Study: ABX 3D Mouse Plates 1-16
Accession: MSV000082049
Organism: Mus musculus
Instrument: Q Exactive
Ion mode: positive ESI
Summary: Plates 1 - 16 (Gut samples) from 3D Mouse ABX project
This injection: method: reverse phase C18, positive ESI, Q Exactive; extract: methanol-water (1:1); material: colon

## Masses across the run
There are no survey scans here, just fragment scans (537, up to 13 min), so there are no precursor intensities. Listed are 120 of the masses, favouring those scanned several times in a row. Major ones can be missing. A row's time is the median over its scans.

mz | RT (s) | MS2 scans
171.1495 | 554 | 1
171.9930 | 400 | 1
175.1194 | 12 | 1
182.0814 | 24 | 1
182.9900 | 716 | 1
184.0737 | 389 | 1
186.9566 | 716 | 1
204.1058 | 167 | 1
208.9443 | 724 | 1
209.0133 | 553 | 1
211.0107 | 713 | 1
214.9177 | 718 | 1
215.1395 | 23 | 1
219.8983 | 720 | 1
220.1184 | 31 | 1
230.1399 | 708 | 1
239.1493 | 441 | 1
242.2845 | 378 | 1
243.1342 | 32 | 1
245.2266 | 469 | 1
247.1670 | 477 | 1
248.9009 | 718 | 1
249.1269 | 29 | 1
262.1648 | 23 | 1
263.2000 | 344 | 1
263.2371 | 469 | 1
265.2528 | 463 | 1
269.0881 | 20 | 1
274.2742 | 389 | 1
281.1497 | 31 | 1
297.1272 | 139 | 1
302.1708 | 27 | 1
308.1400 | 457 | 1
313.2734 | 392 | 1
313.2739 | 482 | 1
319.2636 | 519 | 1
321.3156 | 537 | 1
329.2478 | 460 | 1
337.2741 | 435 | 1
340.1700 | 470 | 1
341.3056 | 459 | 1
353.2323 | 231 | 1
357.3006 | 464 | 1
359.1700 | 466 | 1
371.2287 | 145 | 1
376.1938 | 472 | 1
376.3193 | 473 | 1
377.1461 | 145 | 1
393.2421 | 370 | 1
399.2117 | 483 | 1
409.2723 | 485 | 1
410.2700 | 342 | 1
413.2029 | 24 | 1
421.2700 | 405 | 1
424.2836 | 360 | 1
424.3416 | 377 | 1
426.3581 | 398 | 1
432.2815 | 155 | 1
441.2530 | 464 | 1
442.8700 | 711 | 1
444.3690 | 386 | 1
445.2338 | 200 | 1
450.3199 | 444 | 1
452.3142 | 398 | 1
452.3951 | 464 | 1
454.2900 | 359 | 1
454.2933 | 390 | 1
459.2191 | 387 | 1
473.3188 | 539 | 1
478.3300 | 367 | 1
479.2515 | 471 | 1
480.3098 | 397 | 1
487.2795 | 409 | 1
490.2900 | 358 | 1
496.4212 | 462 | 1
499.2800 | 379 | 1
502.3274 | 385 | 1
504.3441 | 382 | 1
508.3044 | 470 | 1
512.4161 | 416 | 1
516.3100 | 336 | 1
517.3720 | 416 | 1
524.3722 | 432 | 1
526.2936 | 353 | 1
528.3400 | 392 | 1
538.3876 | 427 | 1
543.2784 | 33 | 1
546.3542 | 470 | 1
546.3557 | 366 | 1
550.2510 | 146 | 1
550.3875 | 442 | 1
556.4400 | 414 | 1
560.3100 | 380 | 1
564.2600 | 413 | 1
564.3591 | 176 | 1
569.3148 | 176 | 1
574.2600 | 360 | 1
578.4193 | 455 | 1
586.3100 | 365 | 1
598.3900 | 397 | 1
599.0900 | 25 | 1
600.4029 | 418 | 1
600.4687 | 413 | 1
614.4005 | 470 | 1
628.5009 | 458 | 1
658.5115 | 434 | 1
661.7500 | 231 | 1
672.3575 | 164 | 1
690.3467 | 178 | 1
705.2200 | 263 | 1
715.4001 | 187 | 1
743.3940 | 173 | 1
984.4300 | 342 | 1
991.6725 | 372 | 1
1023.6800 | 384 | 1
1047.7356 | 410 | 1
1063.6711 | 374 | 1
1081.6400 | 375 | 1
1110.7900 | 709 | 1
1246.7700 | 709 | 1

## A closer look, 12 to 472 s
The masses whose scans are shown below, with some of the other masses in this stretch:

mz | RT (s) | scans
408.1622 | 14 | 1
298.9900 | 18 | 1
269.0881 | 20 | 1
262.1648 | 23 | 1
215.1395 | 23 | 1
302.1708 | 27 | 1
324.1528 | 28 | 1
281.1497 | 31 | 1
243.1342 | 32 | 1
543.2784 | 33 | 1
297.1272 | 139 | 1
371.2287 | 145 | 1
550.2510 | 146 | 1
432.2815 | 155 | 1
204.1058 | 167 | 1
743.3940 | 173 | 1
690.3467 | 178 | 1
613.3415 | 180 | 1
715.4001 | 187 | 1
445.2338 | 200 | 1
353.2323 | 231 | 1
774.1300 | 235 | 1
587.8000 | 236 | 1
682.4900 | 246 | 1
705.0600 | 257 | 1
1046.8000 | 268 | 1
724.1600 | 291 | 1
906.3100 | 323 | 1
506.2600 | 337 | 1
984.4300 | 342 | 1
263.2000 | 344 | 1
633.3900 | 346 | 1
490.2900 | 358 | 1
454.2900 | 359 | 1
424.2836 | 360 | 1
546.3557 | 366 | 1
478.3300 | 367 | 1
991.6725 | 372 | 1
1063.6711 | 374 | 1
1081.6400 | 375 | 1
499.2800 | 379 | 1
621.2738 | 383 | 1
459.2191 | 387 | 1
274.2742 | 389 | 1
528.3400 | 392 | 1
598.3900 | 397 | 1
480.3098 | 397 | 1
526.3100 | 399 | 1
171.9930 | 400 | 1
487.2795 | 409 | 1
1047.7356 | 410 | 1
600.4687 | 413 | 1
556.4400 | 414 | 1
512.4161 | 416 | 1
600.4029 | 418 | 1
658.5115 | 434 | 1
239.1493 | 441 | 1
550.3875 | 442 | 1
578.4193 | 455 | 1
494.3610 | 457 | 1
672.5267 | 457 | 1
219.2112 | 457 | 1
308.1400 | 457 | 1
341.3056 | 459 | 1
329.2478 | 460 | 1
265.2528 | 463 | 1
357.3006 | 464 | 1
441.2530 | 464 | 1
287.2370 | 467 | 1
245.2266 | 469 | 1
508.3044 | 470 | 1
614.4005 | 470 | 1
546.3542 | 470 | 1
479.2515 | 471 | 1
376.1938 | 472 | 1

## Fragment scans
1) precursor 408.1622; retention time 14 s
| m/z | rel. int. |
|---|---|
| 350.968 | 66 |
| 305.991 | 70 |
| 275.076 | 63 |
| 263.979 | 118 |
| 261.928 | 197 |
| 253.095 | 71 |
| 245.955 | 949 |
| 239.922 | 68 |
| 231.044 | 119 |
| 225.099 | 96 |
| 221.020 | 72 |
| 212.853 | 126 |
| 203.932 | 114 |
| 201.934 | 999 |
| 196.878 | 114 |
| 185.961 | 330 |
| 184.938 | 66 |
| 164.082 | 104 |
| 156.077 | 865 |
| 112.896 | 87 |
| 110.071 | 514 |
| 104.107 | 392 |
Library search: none. Formula: undetermined. Low-mass fragments fit 156.077 C6H10N3O2+, 110.071 C5H8N3+, 104.107 C5H14NO+.

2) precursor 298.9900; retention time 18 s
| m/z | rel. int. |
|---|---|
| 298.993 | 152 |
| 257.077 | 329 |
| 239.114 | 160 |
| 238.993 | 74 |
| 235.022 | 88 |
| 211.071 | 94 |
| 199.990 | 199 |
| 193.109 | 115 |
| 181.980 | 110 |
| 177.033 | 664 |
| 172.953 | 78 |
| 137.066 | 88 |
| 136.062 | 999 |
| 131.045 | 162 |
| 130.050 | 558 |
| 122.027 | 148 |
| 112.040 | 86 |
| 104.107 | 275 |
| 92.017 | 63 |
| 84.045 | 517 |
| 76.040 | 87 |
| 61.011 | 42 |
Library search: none. Formula: undetermined. Low-mass fragments fit 84.045 C4H6NO+, 76.040 C2H6NO2+.

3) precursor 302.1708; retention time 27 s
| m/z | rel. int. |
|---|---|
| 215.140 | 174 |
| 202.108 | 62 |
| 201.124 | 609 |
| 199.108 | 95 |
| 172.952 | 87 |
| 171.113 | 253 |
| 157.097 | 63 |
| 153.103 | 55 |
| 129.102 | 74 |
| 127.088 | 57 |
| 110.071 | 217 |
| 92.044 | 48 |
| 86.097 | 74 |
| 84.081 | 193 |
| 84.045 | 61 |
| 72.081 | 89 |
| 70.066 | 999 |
Ion C13H24N3O5+, likely [M+H]+ of C13H23N3O5; structure open.
Peak formulas, by exact mass:
- 215.140: C10H19N2O3+ loss of C3H5NO2
- 202.108: C9H16NO4+
- 201.124: C9H17N2O3+
- 199.108: C9H15N2O3+
- 171.113: C8H15N2O2+
- 157.097: C7H13N2O2+
- 153.103: C8H13N2O+
- 129.102: C6H13N2O+
- 127.088: C6H11N2O+
- 110.071: C5H8N3+
- 86.097: C5H12N+
- 84.081: C5H10N+
- 84.045: C4H6NO+
- 72.081: C4H10N+
- 70.066: C4H8N+

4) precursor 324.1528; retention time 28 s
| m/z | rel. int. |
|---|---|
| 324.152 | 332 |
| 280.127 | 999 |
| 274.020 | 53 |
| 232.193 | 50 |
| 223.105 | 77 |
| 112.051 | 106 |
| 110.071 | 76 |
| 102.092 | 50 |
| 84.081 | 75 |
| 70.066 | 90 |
Elutes with scan 3, and the two masses fit one molecule, C13H23N3O5, as [M+H]+ there and [M+Na]+ here. That would make the ion C13H23N3NaO5+.
Peak formulas, by exact mass:
- 324.152: C13H23N3NaO5+ precursor
- 280.127: C11H19N3NaO4+ loss of C2H4O
- 112.051: C4H6N3O+
- 110.071: C5H8N3+
- 102.092: C5H12NO+
- 84.081: C5H10N+
- 70.066: C4H8N+
Structure candidates for C13H23N3O5 [M+Na]+, most likely first:
- CC(O)C(N)C(=O)N1CCCC1C(=O)NCCCC(=O)O (in silico) (7%)
- COC(=O)C(C)NC(=O)C1CCCN1C(=O)C(N)C(C)O (in silico) (4%)
- not listed (89%)

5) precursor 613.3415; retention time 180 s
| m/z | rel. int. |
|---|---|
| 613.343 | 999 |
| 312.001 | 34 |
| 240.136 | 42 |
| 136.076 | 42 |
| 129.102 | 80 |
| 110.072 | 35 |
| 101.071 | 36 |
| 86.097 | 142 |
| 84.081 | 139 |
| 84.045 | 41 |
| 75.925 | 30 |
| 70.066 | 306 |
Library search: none. Formula: undetermined. Low-mass fragments fit 136.076 C8H10NO+, 129.102 C6H13N2O+, 101.071 C4H9N2O+, 86.097 C5H12N+, 84.081 C5H10N+, 84.045 C4H6NO+, 70.066 C4H8N+.

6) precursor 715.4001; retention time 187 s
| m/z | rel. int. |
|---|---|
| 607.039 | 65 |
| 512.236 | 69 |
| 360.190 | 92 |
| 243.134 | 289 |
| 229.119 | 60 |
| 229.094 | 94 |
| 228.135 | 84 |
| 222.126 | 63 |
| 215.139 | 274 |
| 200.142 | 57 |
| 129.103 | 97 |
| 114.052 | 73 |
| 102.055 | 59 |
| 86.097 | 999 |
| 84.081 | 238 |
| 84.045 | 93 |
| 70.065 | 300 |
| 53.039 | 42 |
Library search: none. Formula: undetermined. Low-mass fragments fit 129.103 C6H13N2O+, 102.055 C4H8NO2+, 86.097 C5H12N+, 84.081 C5H10N+, 84.045 C4H6NO+, 70.065 C4H8N+.

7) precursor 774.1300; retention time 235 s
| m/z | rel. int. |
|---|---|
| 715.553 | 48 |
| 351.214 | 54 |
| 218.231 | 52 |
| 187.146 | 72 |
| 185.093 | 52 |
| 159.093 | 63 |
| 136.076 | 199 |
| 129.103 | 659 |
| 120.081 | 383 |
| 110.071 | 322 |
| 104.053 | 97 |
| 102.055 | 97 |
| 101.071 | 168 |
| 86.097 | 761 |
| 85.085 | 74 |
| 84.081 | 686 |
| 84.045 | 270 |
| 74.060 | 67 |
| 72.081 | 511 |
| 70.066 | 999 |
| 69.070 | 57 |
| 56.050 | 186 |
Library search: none. Formula: undetermined. Low-mass fragments fit 136.076 C8H10NO+, 129.103 C6H13N2O+, 120.081 C8H10N+, 110.071 C5H8N3+, 102.055 C4H8NO2+, 101.071 C4H9N2O+, 86.097 C5H12N+, 84.081 C5H10N+, 84.045 C4H6NO+, 74.060 C3H8NO+, 72.081 C4H10N+, 70.066 C4H8N+, 69.070 C5H9+, 56.050 C3H6N+.

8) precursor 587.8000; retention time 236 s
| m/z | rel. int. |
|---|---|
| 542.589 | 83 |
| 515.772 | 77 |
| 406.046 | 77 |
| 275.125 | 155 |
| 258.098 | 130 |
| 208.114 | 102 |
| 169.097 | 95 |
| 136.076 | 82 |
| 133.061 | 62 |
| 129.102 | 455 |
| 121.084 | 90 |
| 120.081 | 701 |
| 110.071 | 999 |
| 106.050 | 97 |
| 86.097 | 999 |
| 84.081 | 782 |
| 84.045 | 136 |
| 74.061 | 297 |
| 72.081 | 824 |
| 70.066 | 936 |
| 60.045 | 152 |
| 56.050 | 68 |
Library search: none. Formula: undetermined. Low-mass fragments fit 136.076 C8H10NO+, 129.102 C6H13N2O+, 120.081 C8H10N+, 110.071 C5H8N3+, 106.050 C3H8NO3+, 86.097 C5H12N+, 84.081 C5H10N+, 84.045 C4H6NO+, 74.061 C3H8NO+, 72.081 C4H10N+, 70.066 C4H8N+, 60.045 C2H6NO+, 56.050 C3H6N+.

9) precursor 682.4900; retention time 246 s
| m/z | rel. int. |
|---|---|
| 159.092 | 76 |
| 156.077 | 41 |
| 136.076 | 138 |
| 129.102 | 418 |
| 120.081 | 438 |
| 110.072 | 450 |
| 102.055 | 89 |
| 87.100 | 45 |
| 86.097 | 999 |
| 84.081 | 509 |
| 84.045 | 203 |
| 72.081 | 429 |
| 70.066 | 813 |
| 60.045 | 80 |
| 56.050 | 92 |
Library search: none. Formula: undetermined. Low-mass fragments fit 159.092 C10H11N2+, 136.076 C8H10NO+, 129.102 C6H13N2O+, 120.081 C8H10N+, 110.072 C5H8N3+, 102.055 C4H8NO2+, 86.097 C5H12N+, 84.081 C5H10N+, 84.045 C4H6NO+, 72.081 C4H10N+, 70.066 C4H8N+, 60.045 C2H6NO+, 56.050 C3H6N+.

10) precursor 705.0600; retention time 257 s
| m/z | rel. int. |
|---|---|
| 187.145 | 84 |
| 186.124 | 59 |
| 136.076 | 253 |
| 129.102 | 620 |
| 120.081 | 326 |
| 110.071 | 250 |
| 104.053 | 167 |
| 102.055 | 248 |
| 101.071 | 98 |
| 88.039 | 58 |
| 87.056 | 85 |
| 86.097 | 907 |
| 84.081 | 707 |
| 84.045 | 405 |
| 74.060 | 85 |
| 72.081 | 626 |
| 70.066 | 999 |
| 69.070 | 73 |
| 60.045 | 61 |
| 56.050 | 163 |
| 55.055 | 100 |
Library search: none. Formula: undetermined. Low-mass fragments fit 136.076 C8H10NO+, 129.102 C6H13N2O+, 120.081 C8H10N+, 110.071 C5H8N3+, 102.055 C4H8NO2+, 101.071 C4H9N2O+, 88.039 C3H6NO2+, 87.056 C3H7N2O+, 86.097 C5H12N+, 84.081 C5H10N+, 84.045 C4H6NO+, 74.060 C3H8NO+, 72.081 C4H10N+, 70.066 C4H8N+, 69.070 C5H9+, 60.045 C2H6NO+, 56.050 C3H6N+, 55.055 C4H7+.

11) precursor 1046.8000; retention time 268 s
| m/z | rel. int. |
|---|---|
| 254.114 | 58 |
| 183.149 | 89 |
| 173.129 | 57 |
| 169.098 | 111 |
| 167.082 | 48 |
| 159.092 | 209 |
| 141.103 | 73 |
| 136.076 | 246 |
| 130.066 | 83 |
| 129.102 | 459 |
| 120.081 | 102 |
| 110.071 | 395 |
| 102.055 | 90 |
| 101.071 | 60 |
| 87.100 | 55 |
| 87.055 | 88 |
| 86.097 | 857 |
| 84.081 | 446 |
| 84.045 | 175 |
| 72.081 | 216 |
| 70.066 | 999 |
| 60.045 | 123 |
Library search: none. Formula: undetermined. Low-mass fragments fit 173.129 C8H17N2O2+, 169.098 C8H13N2O2+, 159.092 C10H11N2+, 141.103 C7H13N2O+, 136.076 C8H10NO+, 130.066 C9H8N+, 129.102 C6H13N2O+, 120.081 C8H10N+, 110.071 C5H8N3+, 102.055 C4H8NO2+, 101.071 C4H9N2O+, 87.055 C3H7N2O+, 86.097 C5H12N+, 84.081 C5H10N+, 84.045 C4H6NO+, 72.081 C4H10N+, 70.066 C4H8N+, 60.045 C2H6NO+.

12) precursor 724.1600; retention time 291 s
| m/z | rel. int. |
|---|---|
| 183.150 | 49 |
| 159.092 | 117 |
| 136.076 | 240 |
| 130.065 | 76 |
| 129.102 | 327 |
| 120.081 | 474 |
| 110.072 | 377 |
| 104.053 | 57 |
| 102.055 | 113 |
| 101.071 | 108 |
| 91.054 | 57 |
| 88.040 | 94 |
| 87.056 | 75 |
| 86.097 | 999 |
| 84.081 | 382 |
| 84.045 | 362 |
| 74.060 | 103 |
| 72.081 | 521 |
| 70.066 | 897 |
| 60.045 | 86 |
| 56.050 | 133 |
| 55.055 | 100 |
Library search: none. Formula: undetermined. Low-mass fragments fit 159.092 C10H11N2+, 136.076 C8H10NO+, 130.065 C9H8N+, 129.102 C6H13N2O+, 120.081 C8H10N+, 110.072 C5H8N3+, 102.055 C4H8NO2+, 101.071 C4H9N2O+, 91.054 C7H7+, 88.040 C3H6NO2+, 87.056 C3H7N2O+, 86.097 C5H12N+, 84.081 C5H10N+, 84.045 C4H6NO+, 74.060 C3H8NO+, 72.081 C4H10N+, 70.066 C4H8N+, 60.045 C2H6NO+, 56.050 C3H6N+, 55.055 C4H7+.

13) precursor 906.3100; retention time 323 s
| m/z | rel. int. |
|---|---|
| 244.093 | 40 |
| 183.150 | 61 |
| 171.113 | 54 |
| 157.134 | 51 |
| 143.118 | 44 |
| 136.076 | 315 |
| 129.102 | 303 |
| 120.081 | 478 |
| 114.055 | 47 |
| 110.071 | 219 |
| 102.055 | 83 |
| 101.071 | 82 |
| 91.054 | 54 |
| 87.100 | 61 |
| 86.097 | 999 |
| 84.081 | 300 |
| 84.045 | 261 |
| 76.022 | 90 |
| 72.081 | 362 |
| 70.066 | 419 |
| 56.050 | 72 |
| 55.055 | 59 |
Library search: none. Formula: undetermined. Low-mass fragments fit 171.113 C8H15N2O2+, 157.134 C8H17N2O+, 136.076 C8H10NO+, 129.102 C6H13N2O+, 120.081 C8H10N+, 110.071 C5H8N3+, 102.055 C4H8NO2+, 101.071 C4H9N2O+, 91.054 C7H7+, 86.097 C5H12N+, 84.081 C5H10N+, 84.045 C4H6NO+, 72.081 C4H10N+, 70.066 C4H8N+, 56.050 C3H6N+, 55.055 C4H7+.

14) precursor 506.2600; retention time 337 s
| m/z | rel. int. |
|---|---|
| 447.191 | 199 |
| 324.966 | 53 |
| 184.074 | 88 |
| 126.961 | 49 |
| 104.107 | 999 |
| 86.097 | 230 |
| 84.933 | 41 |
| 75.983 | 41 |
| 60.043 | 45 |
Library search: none. Formula: undetermined. Low-mass fragments fit 104.107 C5H14NO+, 86.097 C5H12N+.

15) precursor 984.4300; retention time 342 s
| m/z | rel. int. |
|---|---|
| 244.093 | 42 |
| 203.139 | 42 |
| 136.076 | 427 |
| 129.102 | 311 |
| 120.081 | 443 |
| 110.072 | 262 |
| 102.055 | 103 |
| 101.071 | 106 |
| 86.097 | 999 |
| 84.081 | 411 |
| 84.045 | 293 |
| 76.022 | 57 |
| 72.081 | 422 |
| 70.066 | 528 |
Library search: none. Formula: undetermined. Low-mass fragments fit 136.076 C8H10NO+, 129.102 C6H13N2O+, 120.081 C8H10N+, 110.072 C5H8N3+, 102.055 C4H8NO2+, 101.071 C4H9N2O+, 86.097 C5H12N+, 84.081 C5H10N+, 84.045 C4H6NO+, 72.081 C4H10N+, 70.066 C4H8N+.

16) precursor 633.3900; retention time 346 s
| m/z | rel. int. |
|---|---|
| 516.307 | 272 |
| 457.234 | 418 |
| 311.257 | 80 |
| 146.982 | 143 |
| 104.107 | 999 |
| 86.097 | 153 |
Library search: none. Formula: undetermined. Low-mass fragments fit 104.107 C5H14NO+, 86.097 C5H12N+.

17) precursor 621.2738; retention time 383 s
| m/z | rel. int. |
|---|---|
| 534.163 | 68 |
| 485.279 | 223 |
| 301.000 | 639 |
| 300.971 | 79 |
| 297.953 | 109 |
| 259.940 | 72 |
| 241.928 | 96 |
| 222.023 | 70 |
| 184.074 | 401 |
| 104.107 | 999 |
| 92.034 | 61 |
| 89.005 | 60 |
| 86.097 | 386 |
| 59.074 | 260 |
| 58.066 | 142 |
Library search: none. Formula: undetermined. Low-mass fragments fit 104.107 C5H14NO+, 86.097 C5H12N+, 58.066 C3H8N+.

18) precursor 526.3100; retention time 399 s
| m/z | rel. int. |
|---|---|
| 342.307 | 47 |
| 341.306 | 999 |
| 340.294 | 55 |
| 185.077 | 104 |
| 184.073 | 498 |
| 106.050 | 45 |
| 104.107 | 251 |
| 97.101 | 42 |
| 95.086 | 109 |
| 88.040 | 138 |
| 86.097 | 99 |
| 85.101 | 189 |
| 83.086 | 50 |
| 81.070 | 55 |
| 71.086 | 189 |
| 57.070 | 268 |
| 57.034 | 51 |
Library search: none. Formula: undetermined. Low-mass fragments fit 104.107 C5H14NO+, 95.086 C7H11+, 88.040 C3H6NO2+, 86.097 C5H12N+, 85.101 C6H13+, 83.086 C6H11+, 81.070 C6H9+, 71.086 C5H11+, 57.070 C4H9+, 57.034 C3H5O+.

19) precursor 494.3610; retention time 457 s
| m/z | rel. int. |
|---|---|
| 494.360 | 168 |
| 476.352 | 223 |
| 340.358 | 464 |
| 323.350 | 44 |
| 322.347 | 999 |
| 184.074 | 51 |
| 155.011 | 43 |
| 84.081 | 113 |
Probably LPE O-20:1, C25H52NO6P, as [M+H]+.
Peak formulas, by exact mass:
- 494.360: C25H53NO6P+ precursor
- 476.352: C25H51NO5P+ loss of H2O
- 340.358: C22H46NO+
- 322.347: C22H44N+
- 184.074: C5H15NO4P+
- 155.011: C3H8O5P+
- 84.081: C5H10N+

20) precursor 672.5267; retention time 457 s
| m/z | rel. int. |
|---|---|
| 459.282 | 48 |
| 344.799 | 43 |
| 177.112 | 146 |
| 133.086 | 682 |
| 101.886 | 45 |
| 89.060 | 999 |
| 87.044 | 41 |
Ion C34H74NO11+, likely [M+NH4]+ of C34H70O11; structure open. Likely class: Organooxygen compounds.
Peak formulas, by exact mass:
- 459.282: C20H43O11+
- 177.112: C8H17O4+
- 133.086: C6H13O3+
- 89.060: C4H9O2+
- 87.044: C4H7O2+
Structure candidates for C34H70O11 [M+NH4]+, most likely first:
- CCCCCCCCCCCCCCOCCOCCOCCOCCOCCOCCOCCOCCOCCOCCO (28%)
- CCCCCCCCCCCCC(C)OCCOCCOCCOCCOCCOCCOCCOCCOCCOCCO (in silico) (5%)
- not listed (67%)

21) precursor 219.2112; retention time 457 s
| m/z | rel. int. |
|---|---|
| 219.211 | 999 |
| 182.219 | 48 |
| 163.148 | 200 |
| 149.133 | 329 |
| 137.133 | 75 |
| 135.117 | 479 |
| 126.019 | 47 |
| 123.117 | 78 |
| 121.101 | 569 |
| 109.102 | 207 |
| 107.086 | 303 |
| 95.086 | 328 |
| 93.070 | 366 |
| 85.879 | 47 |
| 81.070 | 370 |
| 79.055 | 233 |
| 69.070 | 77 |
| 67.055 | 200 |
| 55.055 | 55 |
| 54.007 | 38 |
Composition C16H27+; not identified further.
Peak formulas, by exact mass:
- 219.211: C16H27+ precursor
- 163.148: C12H19+ loss of C4H8
- 149.133: C11H17+ loss of C5H10
- 137.133: C10H17+ loss of C6H10
- 135.117: C10H15+ loss of C6H12
- 123.117: C9H15+ loss of C7H12
- 121.101: C9H13+ loss of C7H14
- 109.102: C8H13+
- 107.086: C8H11+
- 95.086: C7H11+
- 93.070: C7H9+
- 81.070: C6H9+
- 79.055: C6H7+
- 69.070: C5H9+
- 67.055: C5H7+
- 55.055: C4H7+

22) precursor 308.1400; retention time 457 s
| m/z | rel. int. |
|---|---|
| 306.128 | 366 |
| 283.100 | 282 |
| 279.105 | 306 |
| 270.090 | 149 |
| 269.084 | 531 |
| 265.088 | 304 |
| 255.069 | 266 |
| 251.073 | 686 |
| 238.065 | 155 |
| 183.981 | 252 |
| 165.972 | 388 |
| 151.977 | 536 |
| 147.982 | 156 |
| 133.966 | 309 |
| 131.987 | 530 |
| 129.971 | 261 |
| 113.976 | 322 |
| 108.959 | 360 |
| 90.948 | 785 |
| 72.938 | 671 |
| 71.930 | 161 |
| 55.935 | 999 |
Reads as iron adduct ion (FeC12H27N3ONa+).

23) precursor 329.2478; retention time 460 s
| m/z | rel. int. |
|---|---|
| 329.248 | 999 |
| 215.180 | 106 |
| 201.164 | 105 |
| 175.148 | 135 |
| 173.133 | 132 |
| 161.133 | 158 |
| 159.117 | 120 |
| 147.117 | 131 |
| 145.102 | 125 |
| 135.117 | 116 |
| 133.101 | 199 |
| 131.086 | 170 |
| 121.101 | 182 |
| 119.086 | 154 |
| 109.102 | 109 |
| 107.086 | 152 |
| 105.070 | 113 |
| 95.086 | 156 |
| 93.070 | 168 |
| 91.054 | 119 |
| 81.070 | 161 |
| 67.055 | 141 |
Composition C22H33O2+; not identified further.
Peak formulas, by exact mass:
- 329.248: C22H33O2+ precursor
- 215.180: C16H23+
- 201.164: C15H21+
- 175.148: C13H19+
- 173.133: C13H17+
- 161.133: C12H17+
- 159.117: C12H15+
- 147.117: C11H15+
- 145.102: C11H13+
- 135.117: C10H15+
- 133.101: C10H13+
- 131.086: C10H11+
- 121.101: C9H13+
- 119.086: C9H11+
- 109.102: C8H13+
- 107.086: C8H11+
- 105.070: C8H9+
- 95.086: C7H11+
- 93.070: C7H9+
- 91.054: C7H7+
- 81.070: C6H9+
- 67.055: C5H7+

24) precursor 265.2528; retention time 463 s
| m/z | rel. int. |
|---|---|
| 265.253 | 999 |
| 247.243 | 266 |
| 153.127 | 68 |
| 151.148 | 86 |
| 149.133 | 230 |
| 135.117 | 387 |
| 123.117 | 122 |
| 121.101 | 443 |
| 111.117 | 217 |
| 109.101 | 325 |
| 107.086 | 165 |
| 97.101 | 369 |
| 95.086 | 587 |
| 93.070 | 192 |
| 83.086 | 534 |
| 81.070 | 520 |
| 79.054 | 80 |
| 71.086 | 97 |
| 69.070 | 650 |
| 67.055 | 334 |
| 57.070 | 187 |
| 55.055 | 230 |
Composition C18H33O+; not identified further. Likely class: Fatty Acyls.
Peak formulas, by exact mass:
- 265.253: C18H33O+ precursor
- 247.243: C18H31+ loss of H2O
- 153.127: C10H17O+
- 151.148: C11H19+
- 149.133: C11H17+
- 135.117: C10H15+
- 123.117: C9H15+
- 121.101: C9H13+
- 111.117: C8H15+
- 109.101: C8H13+
- 107.086: C8H11+
- 97.101: C7H13+
- 95.086: C7H11+
- 93.070: C7H9+
- 83.086: C6H11+
- 81.070: C6H9+
- 79.054: C6H7+
- 71.086: C5H11+
- 69.070: C5H9+
- 67.055: C5H7+
- 57.070: C4H9+
- 55.055: C4H7+

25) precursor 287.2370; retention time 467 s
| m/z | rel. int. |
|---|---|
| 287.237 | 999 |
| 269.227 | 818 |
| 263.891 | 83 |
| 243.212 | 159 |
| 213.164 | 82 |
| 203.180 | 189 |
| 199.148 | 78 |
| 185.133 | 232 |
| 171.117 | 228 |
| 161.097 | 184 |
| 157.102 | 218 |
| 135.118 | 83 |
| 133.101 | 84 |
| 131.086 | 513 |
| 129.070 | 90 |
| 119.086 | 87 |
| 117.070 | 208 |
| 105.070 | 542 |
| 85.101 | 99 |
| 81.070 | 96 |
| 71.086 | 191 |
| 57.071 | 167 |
Composition C20H31O+; not identified further.
Peak formulas, by exact mass:
- 287.237: C20H31O+ precursor
- 269.227: C20H29+ loss of H2O
- 243.212: C18H27+ loss of C2H4O
- 213.164: C16H21+ loss of C4H10O
- 203.180: C15H23+ loss of C5H8O
- 199.148: C15H19+ loss of C5H12O
- 185.133: C14H17+
- 171.117: C13H15+
- 161.097: C11H13O+
- 157.102: C12H13+
- 135.118: C10H15+
- 133.101: C10H13+
- 131.086: C10H11+
- 129.070: C10H9+
- 119.086: C9H11+
- 117.070: C9H9+
- 105.070: C8H9+
- 85.101: C6H13+
- 81.070: C6H9+
- 71.086: C5H11+
- 57.071: C4H9+

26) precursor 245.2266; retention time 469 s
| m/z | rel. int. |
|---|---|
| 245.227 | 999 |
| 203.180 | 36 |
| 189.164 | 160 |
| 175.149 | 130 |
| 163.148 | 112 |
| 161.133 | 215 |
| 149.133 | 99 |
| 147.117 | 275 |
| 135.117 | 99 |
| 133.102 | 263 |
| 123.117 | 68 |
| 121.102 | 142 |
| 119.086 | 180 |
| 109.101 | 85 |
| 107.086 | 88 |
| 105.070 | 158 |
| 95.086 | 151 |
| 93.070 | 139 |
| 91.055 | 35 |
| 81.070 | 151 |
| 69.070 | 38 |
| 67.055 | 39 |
Composition C18H29+; not identified further.
Peak formulas, by exact mass:
- 245.227: C18H29+ precursor
- 203.180: C15H23+ loss of C3H6
- 189.164: C14H21+ loss of C4H8
- 175.149: C13H19+ loss of C5H10
- 163.148: C12H19+ loss of C6H10
- 161.133: C12H17+ loss of C6H12
- 149.133: C11H17+ loss of C7H12
- 147.117: C11H15+ loss of C7H14
- 135.117: C10H15+
- 133.102: C10H13+
- 123.117: C9H15+
- 121.102: C9H13+
- 119.086: C9H11+
- 109.101: C8H13+
- 107.086: C8H11+
- 105.070: C8H9+
- 95.086: C7H11+
- 93.070: C7H9+
- 91.055: C7H7+
- 81.070: C6H9+
- 69.070: C5H9+
- 67.055: C5H7+

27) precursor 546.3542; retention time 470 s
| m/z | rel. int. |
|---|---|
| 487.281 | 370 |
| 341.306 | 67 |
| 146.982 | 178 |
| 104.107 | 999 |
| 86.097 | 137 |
[M+Na]+ of LPC 18:0, C26H54NO7P; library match, given at the level the spectrum supports. Belongs to lysophosphatidylcholine.
Peak formulas, by exact mass:
- 487.281: C23H45NaO7P+ loss of C3H9N
- 341.306: C21H41O3+
- 146.982: C2H5NaO4P+
- 104.107: C5H14NO+
- 86.097: C5H12N+

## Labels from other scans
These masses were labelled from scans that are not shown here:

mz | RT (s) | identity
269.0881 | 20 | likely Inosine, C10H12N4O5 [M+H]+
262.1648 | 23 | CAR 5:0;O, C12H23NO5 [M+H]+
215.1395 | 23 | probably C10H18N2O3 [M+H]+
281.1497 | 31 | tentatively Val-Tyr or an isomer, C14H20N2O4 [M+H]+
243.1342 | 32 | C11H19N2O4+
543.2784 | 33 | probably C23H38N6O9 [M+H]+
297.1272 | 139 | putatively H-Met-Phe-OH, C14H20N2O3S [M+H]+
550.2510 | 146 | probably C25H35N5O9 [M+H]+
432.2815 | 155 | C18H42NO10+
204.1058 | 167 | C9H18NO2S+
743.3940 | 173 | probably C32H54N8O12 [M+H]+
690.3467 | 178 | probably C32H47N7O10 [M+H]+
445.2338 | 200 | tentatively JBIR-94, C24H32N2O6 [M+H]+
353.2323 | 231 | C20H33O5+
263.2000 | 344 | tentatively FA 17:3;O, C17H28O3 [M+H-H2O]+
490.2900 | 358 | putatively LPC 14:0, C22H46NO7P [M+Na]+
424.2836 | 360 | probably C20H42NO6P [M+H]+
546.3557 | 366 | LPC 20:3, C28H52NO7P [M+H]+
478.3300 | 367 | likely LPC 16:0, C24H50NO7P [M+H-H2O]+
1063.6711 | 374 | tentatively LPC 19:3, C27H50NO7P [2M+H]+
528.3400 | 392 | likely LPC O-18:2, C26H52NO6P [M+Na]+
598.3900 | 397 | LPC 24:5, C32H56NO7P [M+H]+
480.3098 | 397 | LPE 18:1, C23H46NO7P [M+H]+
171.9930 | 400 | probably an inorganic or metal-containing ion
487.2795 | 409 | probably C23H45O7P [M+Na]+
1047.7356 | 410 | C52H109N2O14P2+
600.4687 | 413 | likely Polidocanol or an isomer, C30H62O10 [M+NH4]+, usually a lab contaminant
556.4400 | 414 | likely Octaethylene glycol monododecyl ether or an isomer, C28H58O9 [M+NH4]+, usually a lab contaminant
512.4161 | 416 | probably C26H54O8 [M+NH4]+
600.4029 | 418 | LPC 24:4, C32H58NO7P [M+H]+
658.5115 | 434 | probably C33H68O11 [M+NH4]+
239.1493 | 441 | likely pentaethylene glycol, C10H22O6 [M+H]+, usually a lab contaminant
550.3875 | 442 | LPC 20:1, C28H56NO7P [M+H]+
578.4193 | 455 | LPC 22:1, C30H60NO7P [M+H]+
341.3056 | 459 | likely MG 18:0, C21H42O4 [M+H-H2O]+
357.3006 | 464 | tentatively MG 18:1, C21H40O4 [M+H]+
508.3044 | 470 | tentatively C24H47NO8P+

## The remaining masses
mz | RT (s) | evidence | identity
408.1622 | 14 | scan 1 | unknown
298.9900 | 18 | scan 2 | unknown
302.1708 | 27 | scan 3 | probably C13H23N3O5 [M+H]+
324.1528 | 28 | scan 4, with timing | probably [M+Na]+ of the molecule that gives 302.1708 (C13H23N3O5)
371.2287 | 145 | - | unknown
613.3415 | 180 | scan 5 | unknown
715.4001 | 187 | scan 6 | unknown
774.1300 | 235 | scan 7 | unknown
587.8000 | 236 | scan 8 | unknown
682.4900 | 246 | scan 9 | unknown
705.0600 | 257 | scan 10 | unknown
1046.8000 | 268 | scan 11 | unknown
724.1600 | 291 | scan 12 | unknown
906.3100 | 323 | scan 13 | unknown
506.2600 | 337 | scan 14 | unknown
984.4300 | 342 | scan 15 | unknown
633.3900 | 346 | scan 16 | unknown
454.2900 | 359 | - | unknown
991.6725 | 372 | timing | probably [2M+H]+ of the molecule that gives 478.3300 (likely LPC 16:0)
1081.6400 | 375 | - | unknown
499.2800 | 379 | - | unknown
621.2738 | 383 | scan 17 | unknown
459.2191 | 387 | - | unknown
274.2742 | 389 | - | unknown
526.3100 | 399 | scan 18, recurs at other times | unknown (perhaps background, or a peak's tail)
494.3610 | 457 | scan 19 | likely LPE O-20:1, C25H52NO6P [M+H]+
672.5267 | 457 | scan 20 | probably C34H70O11 [M+NH4]+, in a PEG-type series, so probably a contaminant
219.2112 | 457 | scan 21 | C16H27+
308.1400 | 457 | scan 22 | probably an iron adduct ion
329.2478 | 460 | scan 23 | C22H33O2+
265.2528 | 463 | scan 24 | C18H33O+
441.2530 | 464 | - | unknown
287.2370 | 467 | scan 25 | C20H31O+
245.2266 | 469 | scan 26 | C18H29+
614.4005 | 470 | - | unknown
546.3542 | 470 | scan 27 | putatively LPC 18:0, C26H54NO7P [M+Na]+
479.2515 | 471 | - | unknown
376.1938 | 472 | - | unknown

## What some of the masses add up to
- At 27 s, 2 masses probably come from one molecule, C13H23N3O5: 302.1708 [M+H]+ and 324.1528 [M+Na]+.
- At 367 s, 2 masses probably come from one molecule, likely LPC 16:0 (C24H50NO7P): 478.3300 [M+H-H2O]+ and 991.6725 [2M+H]+.